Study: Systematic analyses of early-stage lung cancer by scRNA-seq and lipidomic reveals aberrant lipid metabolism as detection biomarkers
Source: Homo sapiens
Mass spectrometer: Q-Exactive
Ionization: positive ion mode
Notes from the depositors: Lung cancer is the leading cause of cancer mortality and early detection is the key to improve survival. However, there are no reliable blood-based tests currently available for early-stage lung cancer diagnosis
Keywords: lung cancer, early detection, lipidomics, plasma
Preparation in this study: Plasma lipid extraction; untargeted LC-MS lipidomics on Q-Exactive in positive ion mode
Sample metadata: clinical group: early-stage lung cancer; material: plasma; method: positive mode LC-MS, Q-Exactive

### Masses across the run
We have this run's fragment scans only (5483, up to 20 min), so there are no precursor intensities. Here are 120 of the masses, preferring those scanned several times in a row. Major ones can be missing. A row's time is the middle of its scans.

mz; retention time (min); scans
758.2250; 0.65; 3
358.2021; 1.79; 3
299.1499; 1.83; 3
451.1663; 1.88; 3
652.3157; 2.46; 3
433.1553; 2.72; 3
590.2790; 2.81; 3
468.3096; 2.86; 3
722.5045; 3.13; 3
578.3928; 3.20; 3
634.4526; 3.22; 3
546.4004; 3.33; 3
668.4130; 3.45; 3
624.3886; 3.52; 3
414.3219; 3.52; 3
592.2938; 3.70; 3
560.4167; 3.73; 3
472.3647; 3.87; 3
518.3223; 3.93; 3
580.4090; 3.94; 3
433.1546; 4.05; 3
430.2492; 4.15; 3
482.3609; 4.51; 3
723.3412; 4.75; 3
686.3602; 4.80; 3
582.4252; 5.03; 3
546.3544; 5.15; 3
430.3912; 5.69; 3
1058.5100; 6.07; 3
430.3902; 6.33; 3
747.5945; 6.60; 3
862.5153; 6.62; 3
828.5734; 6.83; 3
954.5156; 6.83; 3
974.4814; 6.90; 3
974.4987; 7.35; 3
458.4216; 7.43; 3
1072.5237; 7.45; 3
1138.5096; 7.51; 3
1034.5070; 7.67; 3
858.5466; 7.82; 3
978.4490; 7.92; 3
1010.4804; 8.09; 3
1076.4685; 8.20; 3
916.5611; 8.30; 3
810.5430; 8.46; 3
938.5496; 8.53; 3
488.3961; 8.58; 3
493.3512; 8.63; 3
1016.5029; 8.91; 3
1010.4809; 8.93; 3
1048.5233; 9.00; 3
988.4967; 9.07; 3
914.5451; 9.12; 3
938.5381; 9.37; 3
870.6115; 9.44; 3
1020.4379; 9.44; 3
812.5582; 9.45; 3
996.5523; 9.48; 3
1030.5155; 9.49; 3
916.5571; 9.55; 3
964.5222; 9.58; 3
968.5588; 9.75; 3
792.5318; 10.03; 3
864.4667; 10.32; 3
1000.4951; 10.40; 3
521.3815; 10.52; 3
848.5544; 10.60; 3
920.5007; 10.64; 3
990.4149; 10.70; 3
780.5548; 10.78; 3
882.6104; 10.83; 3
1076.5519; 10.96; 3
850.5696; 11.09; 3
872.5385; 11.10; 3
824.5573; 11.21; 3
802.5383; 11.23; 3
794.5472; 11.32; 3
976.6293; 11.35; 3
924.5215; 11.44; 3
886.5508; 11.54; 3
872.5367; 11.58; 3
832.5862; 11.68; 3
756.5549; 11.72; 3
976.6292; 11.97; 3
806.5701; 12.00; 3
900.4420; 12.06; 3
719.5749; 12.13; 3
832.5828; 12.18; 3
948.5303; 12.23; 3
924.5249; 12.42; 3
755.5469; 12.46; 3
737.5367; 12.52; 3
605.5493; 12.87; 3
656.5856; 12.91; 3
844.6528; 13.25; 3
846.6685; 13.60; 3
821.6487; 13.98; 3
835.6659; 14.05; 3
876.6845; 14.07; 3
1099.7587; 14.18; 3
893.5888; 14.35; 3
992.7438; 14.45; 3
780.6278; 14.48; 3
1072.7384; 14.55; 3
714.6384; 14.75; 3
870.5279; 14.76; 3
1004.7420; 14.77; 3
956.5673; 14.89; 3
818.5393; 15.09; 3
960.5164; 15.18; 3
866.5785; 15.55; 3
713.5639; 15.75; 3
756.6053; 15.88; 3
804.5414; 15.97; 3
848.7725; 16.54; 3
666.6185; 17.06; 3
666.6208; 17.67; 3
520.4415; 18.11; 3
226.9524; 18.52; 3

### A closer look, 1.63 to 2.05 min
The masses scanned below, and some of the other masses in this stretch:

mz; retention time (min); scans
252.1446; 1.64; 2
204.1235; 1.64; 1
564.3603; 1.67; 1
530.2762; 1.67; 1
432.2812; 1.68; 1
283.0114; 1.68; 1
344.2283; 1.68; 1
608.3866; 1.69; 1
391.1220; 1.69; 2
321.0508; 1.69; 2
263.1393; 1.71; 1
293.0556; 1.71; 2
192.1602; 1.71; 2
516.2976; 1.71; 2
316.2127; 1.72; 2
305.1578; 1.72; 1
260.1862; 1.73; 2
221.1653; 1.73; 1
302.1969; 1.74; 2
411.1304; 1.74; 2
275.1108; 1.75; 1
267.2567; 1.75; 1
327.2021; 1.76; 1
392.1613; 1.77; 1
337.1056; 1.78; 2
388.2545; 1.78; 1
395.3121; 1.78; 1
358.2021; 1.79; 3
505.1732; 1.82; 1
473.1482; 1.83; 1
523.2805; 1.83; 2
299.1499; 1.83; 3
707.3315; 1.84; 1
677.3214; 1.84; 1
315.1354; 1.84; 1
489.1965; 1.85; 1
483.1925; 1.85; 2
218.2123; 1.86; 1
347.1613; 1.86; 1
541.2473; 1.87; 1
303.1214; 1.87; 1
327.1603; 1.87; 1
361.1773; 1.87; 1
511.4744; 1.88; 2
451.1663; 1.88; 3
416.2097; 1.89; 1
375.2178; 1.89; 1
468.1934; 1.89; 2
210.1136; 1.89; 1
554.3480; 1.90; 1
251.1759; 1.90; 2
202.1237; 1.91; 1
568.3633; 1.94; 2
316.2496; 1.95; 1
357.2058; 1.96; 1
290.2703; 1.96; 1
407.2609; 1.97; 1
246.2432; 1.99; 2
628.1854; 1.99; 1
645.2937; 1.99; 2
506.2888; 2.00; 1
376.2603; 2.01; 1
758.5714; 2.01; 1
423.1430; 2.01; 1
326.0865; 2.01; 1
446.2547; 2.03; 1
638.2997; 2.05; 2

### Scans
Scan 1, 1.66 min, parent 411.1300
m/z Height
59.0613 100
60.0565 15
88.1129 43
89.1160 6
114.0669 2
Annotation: Low-mass fragments fit 88.1129 C5H14N+, 59.0613 C2H7N2+. Ranked ion formulas (unconfirmed): C20H19N4O6+, score 0.27. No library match.

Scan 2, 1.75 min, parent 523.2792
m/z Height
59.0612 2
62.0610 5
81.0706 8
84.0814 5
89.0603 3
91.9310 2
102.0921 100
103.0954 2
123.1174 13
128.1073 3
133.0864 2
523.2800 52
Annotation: Low-mass fragments fit 123.1174 C9H15+, 81.0706 C6H9+, 62.0610 C2H8NO+. Formula: undetermined. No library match.

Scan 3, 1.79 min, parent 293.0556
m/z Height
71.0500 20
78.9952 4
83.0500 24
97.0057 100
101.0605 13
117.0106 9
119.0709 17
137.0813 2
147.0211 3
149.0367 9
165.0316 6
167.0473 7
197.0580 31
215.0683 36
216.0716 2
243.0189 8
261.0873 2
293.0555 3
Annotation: Ion C7H19O8P2+, likely [M+H]+ of C7H18O8P2; structure open. Confidence 0.89. Class: Organic phosphonic acids and derivatives. This scan alone may not settle the call.
Chance of each structure for C7H18O8P2 [M+H]+:
- CP(=O)(O)OCC(CO)(CO)COP(C)(=O)O, p=0.37
- other, p=0.63
Peak formulas, by exact mass:
- m/z 293.0555 C7H19O8P2+ precursor
- m/z 243.0189 C6H13O6P2+
- m/z 197.0580 C6H14O5P+ (loss of CH5O3P)
- m/z 167.0473 C5H12O4P+
- m/z 165.0316 C5H10O4P+
- m/z 149.0367 C5H10O3P+
- m/z 119.0709 C5H11O3+
- m/z 101.0605 C5H9O2+
- m/z 97.0057 CH6O3P+
- m/z 83.0500 C5H7O+
- m/z 71.0500 C4H7O+

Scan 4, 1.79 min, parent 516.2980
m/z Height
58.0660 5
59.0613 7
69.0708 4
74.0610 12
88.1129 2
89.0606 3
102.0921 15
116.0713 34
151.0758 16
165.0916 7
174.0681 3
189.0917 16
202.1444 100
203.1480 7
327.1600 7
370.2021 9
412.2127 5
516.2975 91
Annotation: [M]+ of C29H42NO7, probably COc1ccc(CC2c3cc(OC)c(OC)cc3CC[N+]2(C)CCC(=O)OCCCCCO)cc1OC. Confidence 0.76.
Chance of each structure for C29H42NO7 [M]+:
- COc1ccc(CC2c3cc(OC)c(OC)cc3CC[N+]2(C)CCC(=O)OCCCCCO)cc1OC, p=0.76
- other, p=0.24
Peak formulas, by exact mass:
- m/z 516.2975 C29H42NO7+ precursor
- m/z 412.2127 C24H30NO5+
- m/z 370.2021 C22H28NO4+
- m/z 327.1600 C20H23O4+
- m/z 202.1444 C10H20NO3+
- m/z 189.0917 C12H13O2+
- m/z 165.0916 C10H13O2+
- m/z 151.0758 C9H11O2+ (piece *Cc1ccc(OC)c(OC)c1)
- m/z 116.0713 C5H10NO2+
- m/z 102.0921 C5H12NO+
- m/z 74.0610 C3H8NO+
- m/z 69.0708 C5H9+
- m/z 58.0660 C3H8N+

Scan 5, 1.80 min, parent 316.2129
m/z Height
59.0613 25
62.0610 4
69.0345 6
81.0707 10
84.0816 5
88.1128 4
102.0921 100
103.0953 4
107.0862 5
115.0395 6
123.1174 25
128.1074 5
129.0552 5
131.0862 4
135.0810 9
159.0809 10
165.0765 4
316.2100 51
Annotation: Ranked ion formulas (unconfirmed): C16H30NO5+, score 0.60. Top candidate: [M+H]+ of C16H29NO5. Under C16H30NO5+: assigned ions: 165.0765 C6H13O5+, 159.0809 C11H11O+, 135.0810 C9H11O+, 131.0862 C10H11+, 129.0552 C6H9O3+, 128.1074 C7H14NO+, 123.1174 C9H15+, 115.0395 C5H7O3+, 107.0862 C8H11+, 102.0921 C5H12NO+, 88.1128 C5H14N+, 84.0816 C5H10N+, 81.0707 C6H9+, 69.0345 C4H5O+, 62.0610 C2H8NO+. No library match.

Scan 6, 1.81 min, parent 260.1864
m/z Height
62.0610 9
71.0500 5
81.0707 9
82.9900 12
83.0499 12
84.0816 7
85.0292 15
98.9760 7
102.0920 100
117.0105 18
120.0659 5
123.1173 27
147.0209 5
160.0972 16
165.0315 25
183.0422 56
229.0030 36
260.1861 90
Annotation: Tentative composition C13H26NO4+. Confidence 0.53.
Peak formulas, by exact mass:
- m/z 260.1861 C13H26NO4+ precursor
- m/z 160.0972 C7H14NO3+
- m/z 123.1173 C9H15+
- m/z 120.0659 C4H10NO3+
- m/z 102.0920 C5H12NO+
- m/z 85.0292 C4H5O2+
- m/z 84.0816 C5H10N+
- m/z 83.0499 C5H7O+
- m/z 81.0707 C6H9+
- m/z 71.0500 C4H7O+
- m/z 62.0610 C2H8NO+

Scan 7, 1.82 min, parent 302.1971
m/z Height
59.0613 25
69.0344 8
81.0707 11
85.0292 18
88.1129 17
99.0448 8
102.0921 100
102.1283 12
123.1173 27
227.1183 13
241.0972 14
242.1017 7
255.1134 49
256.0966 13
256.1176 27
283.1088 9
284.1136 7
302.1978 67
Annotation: Tentative composition C15H28NO5+. Confidence 0.50.
Chance of each structure for C15H27NO5 [M+H]+:
- CC1(C)CC(OC(=O)CCC(=O)O)CC(C)(C)N1CCO, p=0.10
- other, p=0.90
Peak formulas, by exact mass:
- m/z 302.1978 C15H28NO5+ precursor
- m/z 227.1183 C11H17NO4+•
- m/z 123.1173 C9H15+
- m/z 102.1283 C6H16N+
- m/z 102.0921 C5H12NO+
- m/z 99.0448 C5H7O2+
- m/z 88.1129 C5H14N+
- m/z 85.0292 C4H5O2+
- m/z 81.0707 C6H9+
- m/z 69.0344 C4H5O+

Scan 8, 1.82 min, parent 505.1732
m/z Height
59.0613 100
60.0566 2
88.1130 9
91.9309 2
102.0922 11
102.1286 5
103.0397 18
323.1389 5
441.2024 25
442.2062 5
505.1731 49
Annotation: Low-mass fragments fit 103.0397 C4H7O3+, 88.1130 C5H14N+, 59.0613 C2H7N2+. Formula: undetermined. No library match.

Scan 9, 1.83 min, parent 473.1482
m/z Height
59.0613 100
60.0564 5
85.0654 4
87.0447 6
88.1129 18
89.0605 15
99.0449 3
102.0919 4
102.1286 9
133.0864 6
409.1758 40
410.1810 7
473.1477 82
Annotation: Low-mass fragments fit 102.1286 C6H16N+, 89.0605 C4H9O2+, 88.1129 C5H14N+, 87.0447 C4H7O2+, 59.0613 C2H7N2+. Possible markers: 89.0605 (polyethylene glycol unit). Formula: undetermined. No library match.

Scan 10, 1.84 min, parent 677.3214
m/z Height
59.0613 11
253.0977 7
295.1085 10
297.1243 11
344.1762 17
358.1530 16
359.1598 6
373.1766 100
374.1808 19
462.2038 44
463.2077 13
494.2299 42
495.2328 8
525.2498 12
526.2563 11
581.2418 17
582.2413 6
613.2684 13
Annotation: Tentative composition C36H45N4O9+. Confidence 0.74.
Peak formulas, by exact mass:
- m/z 613.2684 C34H37N4O7+
- m/z 581.2418 C33H33N4O6+
- m/z 494.2299 C27H32N3O6+
- m/z 462.2038 C26H28N3O5+
- m/z 358.1530 C16H24NO8+
- m/z 344.1762 C22H22N3O+
- m/z 297.1243 C17H17N2O3+
- m/z 295.1085 C17H15N2O3+
- m/z 253.0977 C15H13N2O2+
- m/z 59.0613 C2H7N2+

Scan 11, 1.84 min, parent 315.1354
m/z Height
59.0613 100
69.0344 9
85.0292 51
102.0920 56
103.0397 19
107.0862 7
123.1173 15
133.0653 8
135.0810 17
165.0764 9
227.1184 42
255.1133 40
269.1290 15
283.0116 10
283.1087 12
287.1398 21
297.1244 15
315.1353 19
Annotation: Ion C17H19N2O4+, likely [M+H]+ of C17H18N2O4; structure open. Confidence 0.80.
Peak formulas, by exact mass:
- m/z 315.1353 C17H19N2O4+ precursor
- m/z 297.1244 C17H17N2O3+ (loss of H2O)
- m/z 287.1398 C16H19N2O3+ (loss of CO)
- m/z 283.1087 C16H15N2O3+ (loss of CH4O)
- m/z 269.1290 C16H17N2O2+ (loss of CH2O2)
- m/z 255.1133 C15H15N2O2+ (loss of C2H4O2)
- m/z 227.1184 C14H15N2O+ (loss of C3H4O3)
- m/z 135.0810 C9H11O+
- m/z 133.0653 C9H9O+
- m/z 123.1173 C9H15+
- m/z 107.0862 C8H11+
- m/z 103.0397 C4H7O3+
- m/z 102.0920 C5H12NO+
- m/z 85.0292 C4H5O2+
- m/z 69.0344 C4H5O+
- m/z 59.0613 C2H7N2+

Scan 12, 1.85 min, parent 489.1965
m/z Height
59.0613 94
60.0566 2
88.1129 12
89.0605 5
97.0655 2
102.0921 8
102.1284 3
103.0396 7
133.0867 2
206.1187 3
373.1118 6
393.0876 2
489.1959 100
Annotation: The ion is C20H34NaO12+. This ion alone may not settle the call. Much of the strong signal is not assigned to this ion.

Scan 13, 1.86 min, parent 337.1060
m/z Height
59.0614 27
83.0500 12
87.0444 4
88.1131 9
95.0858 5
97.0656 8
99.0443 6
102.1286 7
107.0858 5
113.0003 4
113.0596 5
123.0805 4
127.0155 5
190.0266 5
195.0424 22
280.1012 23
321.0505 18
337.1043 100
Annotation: Low-mass fragments fit 107.0858 C8H11+, 102.1286 C6H16N+, 95.0858 C7H11+, 88.1131 C5H14N+, 87.0444 C4H7O2+, 59.0614 C2H7N2+. Formula: undetermined. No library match.

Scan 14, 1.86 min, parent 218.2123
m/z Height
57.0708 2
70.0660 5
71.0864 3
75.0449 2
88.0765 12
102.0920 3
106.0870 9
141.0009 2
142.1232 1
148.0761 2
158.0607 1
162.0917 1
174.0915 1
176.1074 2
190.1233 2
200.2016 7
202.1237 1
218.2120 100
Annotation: Ion C12H28NO2+, likely [M+H]+ of C12H27NO2; structure open. Confidence 0.90. Class: Organonitrogen compounds.
Chance of each structure for C12H27NO2 [M+H]+:
- 2-[2-hydroxyethyl(octyl)amino]ethanol, CCCCCCCCN(CCO)CCO, p=0.44
- other, p=0.56
Peak formulas, by exact mass:
- m/z 218.2120 C12H28NO2+ precursor
- m/z 200.2016 C12H26NO+ (loss of H2O)
- m/z 106.0870 C4H12NO2+
- m/z 102.0920 C5H12NO+
- m/z 88.0765 C4H10NO+
- m/z 75.0449 C3H7O2+
- m/z 71.0864 C5H11+
- m/z 70.0660 C4H8N+
- m/z 57.0708 C4H9+

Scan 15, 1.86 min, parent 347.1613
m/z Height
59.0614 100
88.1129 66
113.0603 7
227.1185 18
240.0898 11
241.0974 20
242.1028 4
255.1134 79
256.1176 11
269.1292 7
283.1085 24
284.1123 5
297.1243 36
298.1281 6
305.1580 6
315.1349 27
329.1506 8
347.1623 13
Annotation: Ion C18H23N2O5+, likely [M+H]+ of C18H22N2O5; structure open. This scan alone may not settle the call. Confidence 0.89.
Peak formulas, by exact mass:
- m/z 347.1623 C18H23N2O5+ precursor
- m/z 329.1506 C18H21N2O4+ (loss of H2O)
- m/z 315.1349 C17H19N2O4+ (loss of CH4O)
- m/z 297.1243 C17H17N2O3+
- m/z 283.1085 C16H15N2O3+
- m/z 269.1292 C16H17N2O2+ (loss of C2H6O3)
- m/z 255.1134 C15H15N2O2+ (loss of C3H8O3)
- m/z 241.0974 C14H13N2O2+
- m/z 240.0898 C11H14NO5+
- m/z 227.1185 C14H15N2O+
- m/z 113.0603 C6H9O2+
- m/z 88.1129 C5H14N+
- m/z 59.0614 C2H7N2+

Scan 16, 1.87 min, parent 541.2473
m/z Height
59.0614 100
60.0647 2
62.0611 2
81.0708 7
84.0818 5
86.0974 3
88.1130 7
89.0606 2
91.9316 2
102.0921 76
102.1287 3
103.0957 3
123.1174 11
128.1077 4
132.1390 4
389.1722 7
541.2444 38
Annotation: Low-mass fragments fit 123.1174 C9H15+, 88.1130 C5H14N+, 84.0818 C5H10N+, 81.0708 C6H9+, 59.0614 C2H7N2+. Formula: undetermined. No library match.

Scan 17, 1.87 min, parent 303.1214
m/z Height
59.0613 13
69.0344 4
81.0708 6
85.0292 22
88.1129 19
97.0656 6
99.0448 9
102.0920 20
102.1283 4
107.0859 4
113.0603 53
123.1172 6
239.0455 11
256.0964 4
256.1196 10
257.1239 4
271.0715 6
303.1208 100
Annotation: Low-mass fragments fit 123.1172 C9H15+, 107.0859 C8H11+, 102.1283 C6H16N+, 88.1129 C5H14N+, 85.0292 C4H5O2+, 81.0708 C6H9+, 59.0613 C2H7N2+. Formula: undetermined. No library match.

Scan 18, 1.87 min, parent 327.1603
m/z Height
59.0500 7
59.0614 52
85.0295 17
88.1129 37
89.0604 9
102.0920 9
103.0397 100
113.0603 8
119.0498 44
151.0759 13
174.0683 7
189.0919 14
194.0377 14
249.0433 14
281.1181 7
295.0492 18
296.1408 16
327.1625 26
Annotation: Tentative composition C20H23O4+. This scan alone may not settle the call. Confidence 0.73.
Peak formulas, by exact mass:
- m/z 327.1625 C20H23O4+ precursor
- m/z 296.1408 C19H20O3+•
- m/z 281.1181 C18H17O3+ (loss of C2H6O)
- m/z 189.0919 C12H13O2+
- m/z 151.0759 C9H11O2+
- m/z 119.0498 C8H7O+
- m/z 113.0603 C6H9O2+
- m/z 103.0397 C4H7O3+
- m/z 85.0295 C4H5O2+
- m/z 59.0500 C3H7O+

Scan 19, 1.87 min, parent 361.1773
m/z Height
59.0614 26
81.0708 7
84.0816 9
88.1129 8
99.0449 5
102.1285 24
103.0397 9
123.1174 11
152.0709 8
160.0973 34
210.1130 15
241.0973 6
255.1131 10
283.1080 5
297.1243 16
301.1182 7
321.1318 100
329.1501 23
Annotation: Tentative composition C22H26NaO3+. This ion alone may not settle the call. Much of the strong signal is not assigned to this ion.

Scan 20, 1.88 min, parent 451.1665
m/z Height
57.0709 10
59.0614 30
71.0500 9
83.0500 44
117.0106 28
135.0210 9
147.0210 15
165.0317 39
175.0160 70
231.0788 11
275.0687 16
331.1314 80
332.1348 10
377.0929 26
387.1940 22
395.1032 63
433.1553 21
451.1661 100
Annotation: Tentative composition C19H33O8P2+. Confidence 0.61.
Peak formulas, by exact mass:
- m/z 451.1661 C19H33O8P2+ precursor
- m/z 433.1553 C19H31O7P2+ (loss of H2O)
- m/z 395.1032 C15H25O8P2+ (loss of C4H8)
- m/z 377.0929 C15H23O7P2+ (loss of C4H10O)
- m/z 231.0788 C10H16O4P+
- m/z 175.0160 C6H8O4P+
- m/z 165.0317 C5H10O4P+
- m/z 147.0210 C5H8O3P+
- m/z 135.0210 C4H8O3P+
- m/z 83.0500 C5H7O+
- m/z 71.0500 C4H7O+
- m/z 57.0709 C4H9+

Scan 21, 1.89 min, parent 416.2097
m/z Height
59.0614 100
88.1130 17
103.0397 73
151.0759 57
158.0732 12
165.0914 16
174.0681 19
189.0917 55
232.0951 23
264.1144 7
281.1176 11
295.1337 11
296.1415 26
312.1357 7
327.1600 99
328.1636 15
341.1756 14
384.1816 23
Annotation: Ion C23H30NO6+, likely [M+H]+ of C23H29NO6; structure open. Confidence 0.72.
Chance of each structure for C23H29NO6 [M+H]+:
- CCOC(=O)N1CCc2cc(OC)c(OC)cc2C1Cc1ccc(OC)c(OC)c1, p=0.17
- COC(=O)N(C)CCc1cc(OC)c(OC)cc1C=Cc1ccc(OC)c(OC)c1, p=0.16
- COc1ccc(CC2c3cc(OC)c(OC)cc3CCN2CCC(=O)O)cc1OC, p=0.11
- other, p=0.56
Peak formulas, by exact mass:
- m/z 384.1816 C22H26NO5+ (loss of CH4O)
- m/z 341.1756 C21H25O4+ (loss of C2H5NO2)
- m/z 327.1600 C20H23O4+ (loss of C3H7NO2)
- m/z 296.1415 C19H20O3+•
- m/z 295.1337 C19H19O3+
- m/z 281.1176 C18H17O3+
- m/z 189.0917 C12H13O2+
- m/z 174.0681 C11H10O2+•
- m/z 165.0914 C10H13O2+
- m/z 158.0732 C11H10O+•
- m/z 151.0759 C9H11O2+
- m/z 103.0397 C4H7O3+
- m/z 88.1130 C5H14N+

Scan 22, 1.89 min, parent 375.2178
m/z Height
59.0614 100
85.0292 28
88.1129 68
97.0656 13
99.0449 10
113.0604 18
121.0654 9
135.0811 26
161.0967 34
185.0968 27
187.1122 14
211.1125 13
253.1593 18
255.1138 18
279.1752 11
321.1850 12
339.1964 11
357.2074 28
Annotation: The ion is C22H31O5+. Confidence 1.00. Class: Steroids and steroid derivatives.
Peak formulas, by exact mass:
- m/z 357.2074 C22H29O4+ (loss of H2O)
- m/z 339.1964 C22H27O3+ (loss of 2 H2O)
- m/z 321.1850 C22H25O2+ (loss of 3 H2O)
- m/z 279.1752 C20H23O+
- m/z 253.1593 C18H21O+
- m/z 211.1125 C15H15O+
- m/z 187.1122 C13H15O+
- m/z 185.0968 C13H13O+
- m/z 161.0967 C11H13O+
- m/z 135.0811 C9H11O+
- m/z 121.0654 C8H9O+
- m/z 113.0604 C6H9O2+
- m/z 99.0449 C5H7O2+
- m/z 97.0656 C6H9O+
- m/z 85.0292 C4H5O2+

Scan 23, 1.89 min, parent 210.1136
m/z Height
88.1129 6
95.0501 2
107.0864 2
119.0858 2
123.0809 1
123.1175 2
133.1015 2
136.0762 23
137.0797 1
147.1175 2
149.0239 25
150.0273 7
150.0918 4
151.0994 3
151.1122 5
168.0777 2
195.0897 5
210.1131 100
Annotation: Tentative composition C11H16NO3+. Confidence 0.54.
Peak formulas, by exact mass:
- m/z 210.1131 C11H16NO3+ precursor
- m/z 195.0897 C10H13NO3+•
- m/z 151.1122 C10H15O+ (loss of CHNO2)
- m/z 151.0994 C9H13NO+•
- m/z 150.0918 C9H12NO+ (loss of C2H4O2)
- m/z 136.0762 C8H10NO+ (loss of C3H6O2)
- m/z 133.1015 C10H13+ (loss of CH3NO3)
- m/z 123.1175 C9H15+ (loss of C2HNO3)
- m/z 123.0809 C8H11O+ (loss of C3H5NO2)
- m/z 119.0858 C9H11+ (loss of C2H5NO3)
- m/z 107.0864 C8H11+
- m/z 95.0501 C6H7O+

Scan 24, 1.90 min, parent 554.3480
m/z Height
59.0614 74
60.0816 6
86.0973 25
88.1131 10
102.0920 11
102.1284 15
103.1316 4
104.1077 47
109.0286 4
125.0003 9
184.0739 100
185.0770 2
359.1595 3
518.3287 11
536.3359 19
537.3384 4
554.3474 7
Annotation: A weak lead: PC 18:0;O, C26H52NO9P, [M+H]+. Confidence 0.53.
Peak formulas, by exact mass:
- m/z 554.3474 C26H53NO9P+ precursor
- m/z 536.3359 C26H51NO8P+ (loss of H2O)
- m/z 518.3287 C26H49NO7P+ (loss of 2 H2O)
- m/z 125.0003 C2H6O4P+
- m/z 104.1077 C5H14NO+
- m/z 102.1284 C6H16N+
- m/z 102.0920 C5H12NO+
- m/z 88.1131 C5H14N+
- m/z 86.0973 C5H12N+
- m/z 60.0816 C3H10N+

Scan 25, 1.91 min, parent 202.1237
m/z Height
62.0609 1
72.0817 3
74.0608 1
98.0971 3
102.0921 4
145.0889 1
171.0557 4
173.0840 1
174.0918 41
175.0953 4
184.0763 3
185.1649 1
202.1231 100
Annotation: Tentative composition C13H16NO+. Confidence 0.58.
Chance of each structure for C13H15NO [M+H]+:
- 6-ethoxy-2,4-dimethylquinoline, CCOc1ccc2nc(C)cc(C)c2c1, p=0.37
- other, p=0.63
Peak formulas, by exact mass:
- m/z 202.1231 C13H16NO+ precursor
- m/z 174.0918 C11H12NO+ (loss of C2H4)
- m/z 102.0921 C5H12NO+
- m/z 98.0971 C6H12N+
- m/z 72.0817 C4H10N+

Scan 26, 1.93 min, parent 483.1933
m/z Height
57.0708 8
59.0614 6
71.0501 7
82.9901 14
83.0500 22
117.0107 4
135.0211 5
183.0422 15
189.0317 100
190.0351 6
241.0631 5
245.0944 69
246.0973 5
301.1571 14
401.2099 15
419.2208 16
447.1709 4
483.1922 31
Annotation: Reads as metal adduct ion. Confidence 0.58.

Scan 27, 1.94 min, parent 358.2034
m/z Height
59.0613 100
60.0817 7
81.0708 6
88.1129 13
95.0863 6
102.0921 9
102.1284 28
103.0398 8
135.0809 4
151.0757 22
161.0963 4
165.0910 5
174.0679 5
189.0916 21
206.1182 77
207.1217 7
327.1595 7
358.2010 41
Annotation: The ion is C21H28NO4+. Confidence 1.00.
Peak formulas, by exact mass:
- m/z 358.2010 C21H28NO4+ precursor
- m/z 327.1595 C20H23O4+ (loss of CH5N)
- m/z 206.1182 C12H16NO2+
- m/z 189.0916 C12H13O2+
- m/z 165.0910 C10H13O2+
- m/z 161.0963 C11H13O+
- m/z 151.0757 C9H11O2+
- m/z 135.0809 C9H11O+
- m/z 103.0398 C4H7O3+
- m/z 102.1284 C6H16N+
- m/z 102.0921 C5H12NO+
- m/z 95.0863 C7H11+
- m/z 88.1129 C5H14N+
- m/z 81.0708 C6H9+
- m/z 60.0817 C3H10N+

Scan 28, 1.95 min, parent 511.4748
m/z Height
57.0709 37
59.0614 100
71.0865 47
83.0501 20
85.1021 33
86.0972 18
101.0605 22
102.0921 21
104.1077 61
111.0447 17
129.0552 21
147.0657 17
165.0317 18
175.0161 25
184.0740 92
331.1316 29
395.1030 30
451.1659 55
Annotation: Low-mass fragments fit 104.1077 C5H14NO+, 86.0972 C5H12N+, 85.1021 C6H13+, 71.0865 C5H11+, 59.0614 C2H7N2+, 57.0709 C4H9+. Possible markers: 104.1077 (choline). Formula: undetermined. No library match.

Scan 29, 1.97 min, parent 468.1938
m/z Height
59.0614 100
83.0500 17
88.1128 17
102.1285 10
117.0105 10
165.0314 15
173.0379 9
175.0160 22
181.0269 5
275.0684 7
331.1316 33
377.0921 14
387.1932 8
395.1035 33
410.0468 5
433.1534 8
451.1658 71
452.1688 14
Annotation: Low-mass fragments fit 102.1285 C6H16N+, 88.1128 C5H14N+, 59.0614 C2H7N2+. Ranked ion formulas (unconfirmed): C23H31N3NaO4S+, score 0.25. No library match.

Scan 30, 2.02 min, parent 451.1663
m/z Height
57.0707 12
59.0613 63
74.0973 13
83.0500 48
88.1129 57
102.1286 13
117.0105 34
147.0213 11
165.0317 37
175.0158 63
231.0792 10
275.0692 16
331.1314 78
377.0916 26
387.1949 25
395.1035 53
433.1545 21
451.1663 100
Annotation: Precursor loses C4H8 to 395.1035. Low-mass fragments fit 102.1286 C6H16N+, 88.1129 C5H14N+, 74.0973 C4H12N+, 59.0613 C2H7N2+, 57.0707 C4H9+. Ranked ion formulas (unconfirmed): C21H28N2O7P+, score 0.09. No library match.

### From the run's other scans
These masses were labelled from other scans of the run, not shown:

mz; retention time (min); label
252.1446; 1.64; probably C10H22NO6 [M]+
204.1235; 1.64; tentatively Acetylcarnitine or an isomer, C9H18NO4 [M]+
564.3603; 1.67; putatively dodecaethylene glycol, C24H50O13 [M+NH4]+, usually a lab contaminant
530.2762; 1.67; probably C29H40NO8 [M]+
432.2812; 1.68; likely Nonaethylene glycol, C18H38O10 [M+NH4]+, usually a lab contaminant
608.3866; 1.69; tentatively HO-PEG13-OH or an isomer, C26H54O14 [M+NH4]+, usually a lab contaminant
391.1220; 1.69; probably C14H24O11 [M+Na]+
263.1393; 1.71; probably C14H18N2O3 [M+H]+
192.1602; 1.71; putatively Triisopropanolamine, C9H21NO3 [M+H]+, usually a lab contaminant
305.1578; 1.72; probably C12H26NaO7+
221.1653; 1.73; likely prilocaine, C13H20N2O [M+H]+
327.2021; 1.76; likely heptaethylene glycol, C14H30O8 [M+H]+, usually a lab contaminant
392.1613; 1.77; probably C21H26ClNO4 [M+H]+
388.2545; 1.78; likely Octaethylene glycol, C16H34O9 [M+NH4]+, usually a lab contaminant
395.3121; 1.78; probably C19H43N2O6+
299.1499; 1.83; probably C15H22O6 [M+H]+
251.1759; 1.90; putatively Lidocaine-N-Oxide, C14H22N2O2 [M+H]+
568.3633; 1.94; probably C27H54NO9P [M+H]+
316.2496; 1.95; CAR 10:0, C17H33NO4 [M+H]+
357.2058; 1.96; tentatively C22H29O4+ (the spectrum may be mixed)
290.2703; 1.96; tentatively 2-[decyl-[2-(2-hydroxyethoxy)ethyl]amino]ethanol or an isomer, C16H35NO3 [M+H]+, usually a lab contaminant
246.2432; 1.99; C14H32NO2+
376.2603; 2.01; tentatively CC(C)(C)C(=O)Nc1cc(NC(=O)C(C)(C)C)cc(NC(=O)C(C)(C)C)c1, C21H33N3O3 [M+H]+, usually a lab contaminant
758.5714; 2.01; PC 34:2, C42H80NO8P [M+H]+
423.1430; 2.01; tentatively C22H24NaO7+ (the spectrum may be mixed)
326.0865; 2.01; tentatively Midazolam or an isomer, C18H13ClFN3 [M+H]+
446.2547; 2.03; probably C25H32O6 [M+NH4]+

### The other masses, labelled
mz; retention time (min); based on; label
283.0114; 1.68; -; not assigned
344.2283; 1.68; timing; probably [M+NH4]+ of the molecule that gives 327.2021 (likely heptaethylene glycol), usually a lab contaminant
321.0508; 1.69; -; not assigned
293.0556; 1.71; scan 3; probably C7H18O8P2 [M+H]+
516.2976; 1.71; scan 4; likely COc1ccc(CC2c3cc(OC)c(OC)cc3CC[N+]2(C)CCC(=O)OCCCCCO)cc1OC, C29H42NO7 [M]+
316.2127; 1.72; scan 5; not assigned
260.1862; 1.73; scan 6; tentatively C13H26NO4+
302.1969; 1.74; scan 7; tentatively C15H28NO5+
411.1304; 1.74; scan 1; not assigned
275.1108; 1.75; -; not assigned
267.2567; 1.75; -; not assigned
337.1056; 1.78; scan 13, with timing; probably [M+K]+ of the molecule that gives 299.1499 (C15H22O6)
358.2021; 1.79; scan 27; C21H28NO4+
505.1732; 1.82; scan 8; not assigned
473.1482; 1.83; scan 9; not assigned
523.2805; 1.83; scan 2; not assigned
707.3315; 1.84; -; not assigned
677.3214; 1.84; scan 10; tentatively C36H45N4O9+
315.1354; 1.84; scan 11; probably C17H18N2O4 [M+H]+
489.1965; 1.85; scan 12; probably C20H34NaO12+ (the spectrum may be mixed)
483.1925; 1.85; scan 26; probably a metal adduct ion
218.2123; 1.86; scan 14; probably C12H27NO2 [M+H]+
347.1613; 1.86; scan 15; probably C18H22N2O5 [M+H]+
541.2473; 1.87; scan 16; not assigned
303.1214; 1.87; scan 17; not assigned
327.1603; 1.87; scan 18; tentatively C20H23O4+
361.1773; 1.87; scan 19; tentatively C22H26NaO3+ (the spectrum may be mixed)
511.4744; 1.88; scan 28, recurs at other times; not assigned (perhaps background, or a peak's tail)
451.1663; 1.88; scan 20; tentatively C19H33O8P2+
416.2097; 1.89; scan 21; probably C23H29NO6 [M+H]+
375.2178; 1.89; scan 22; C22H31O5+
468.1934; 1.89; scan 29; not assigned
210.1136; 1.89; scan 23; tentatively C11H16NO3+
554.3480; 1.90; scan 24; tentatively PC 18:0;O, C26H52NO9P [M+H]+
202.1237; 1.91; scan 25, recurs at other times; tentatively C13H16NO+ (perhaps background, or a peak's tail)
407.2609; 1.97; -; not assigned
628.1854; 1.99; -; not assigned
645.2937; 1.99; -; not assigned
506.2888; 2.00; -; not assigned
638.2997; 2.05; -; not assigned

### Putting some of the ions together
- At 1.76 min, 2 masses probably come from one molecule, likely heptaethylene glycol (C14H30O8), usually a lab contaminant: 327.2021 [M+H]+ and 344.2283 [M+NH4]+.
- At 1.83 min, 2 masses probably come from one molecule, C15H22O6: 299.1499 [M+H]+ and 337.1056 [M+K]+.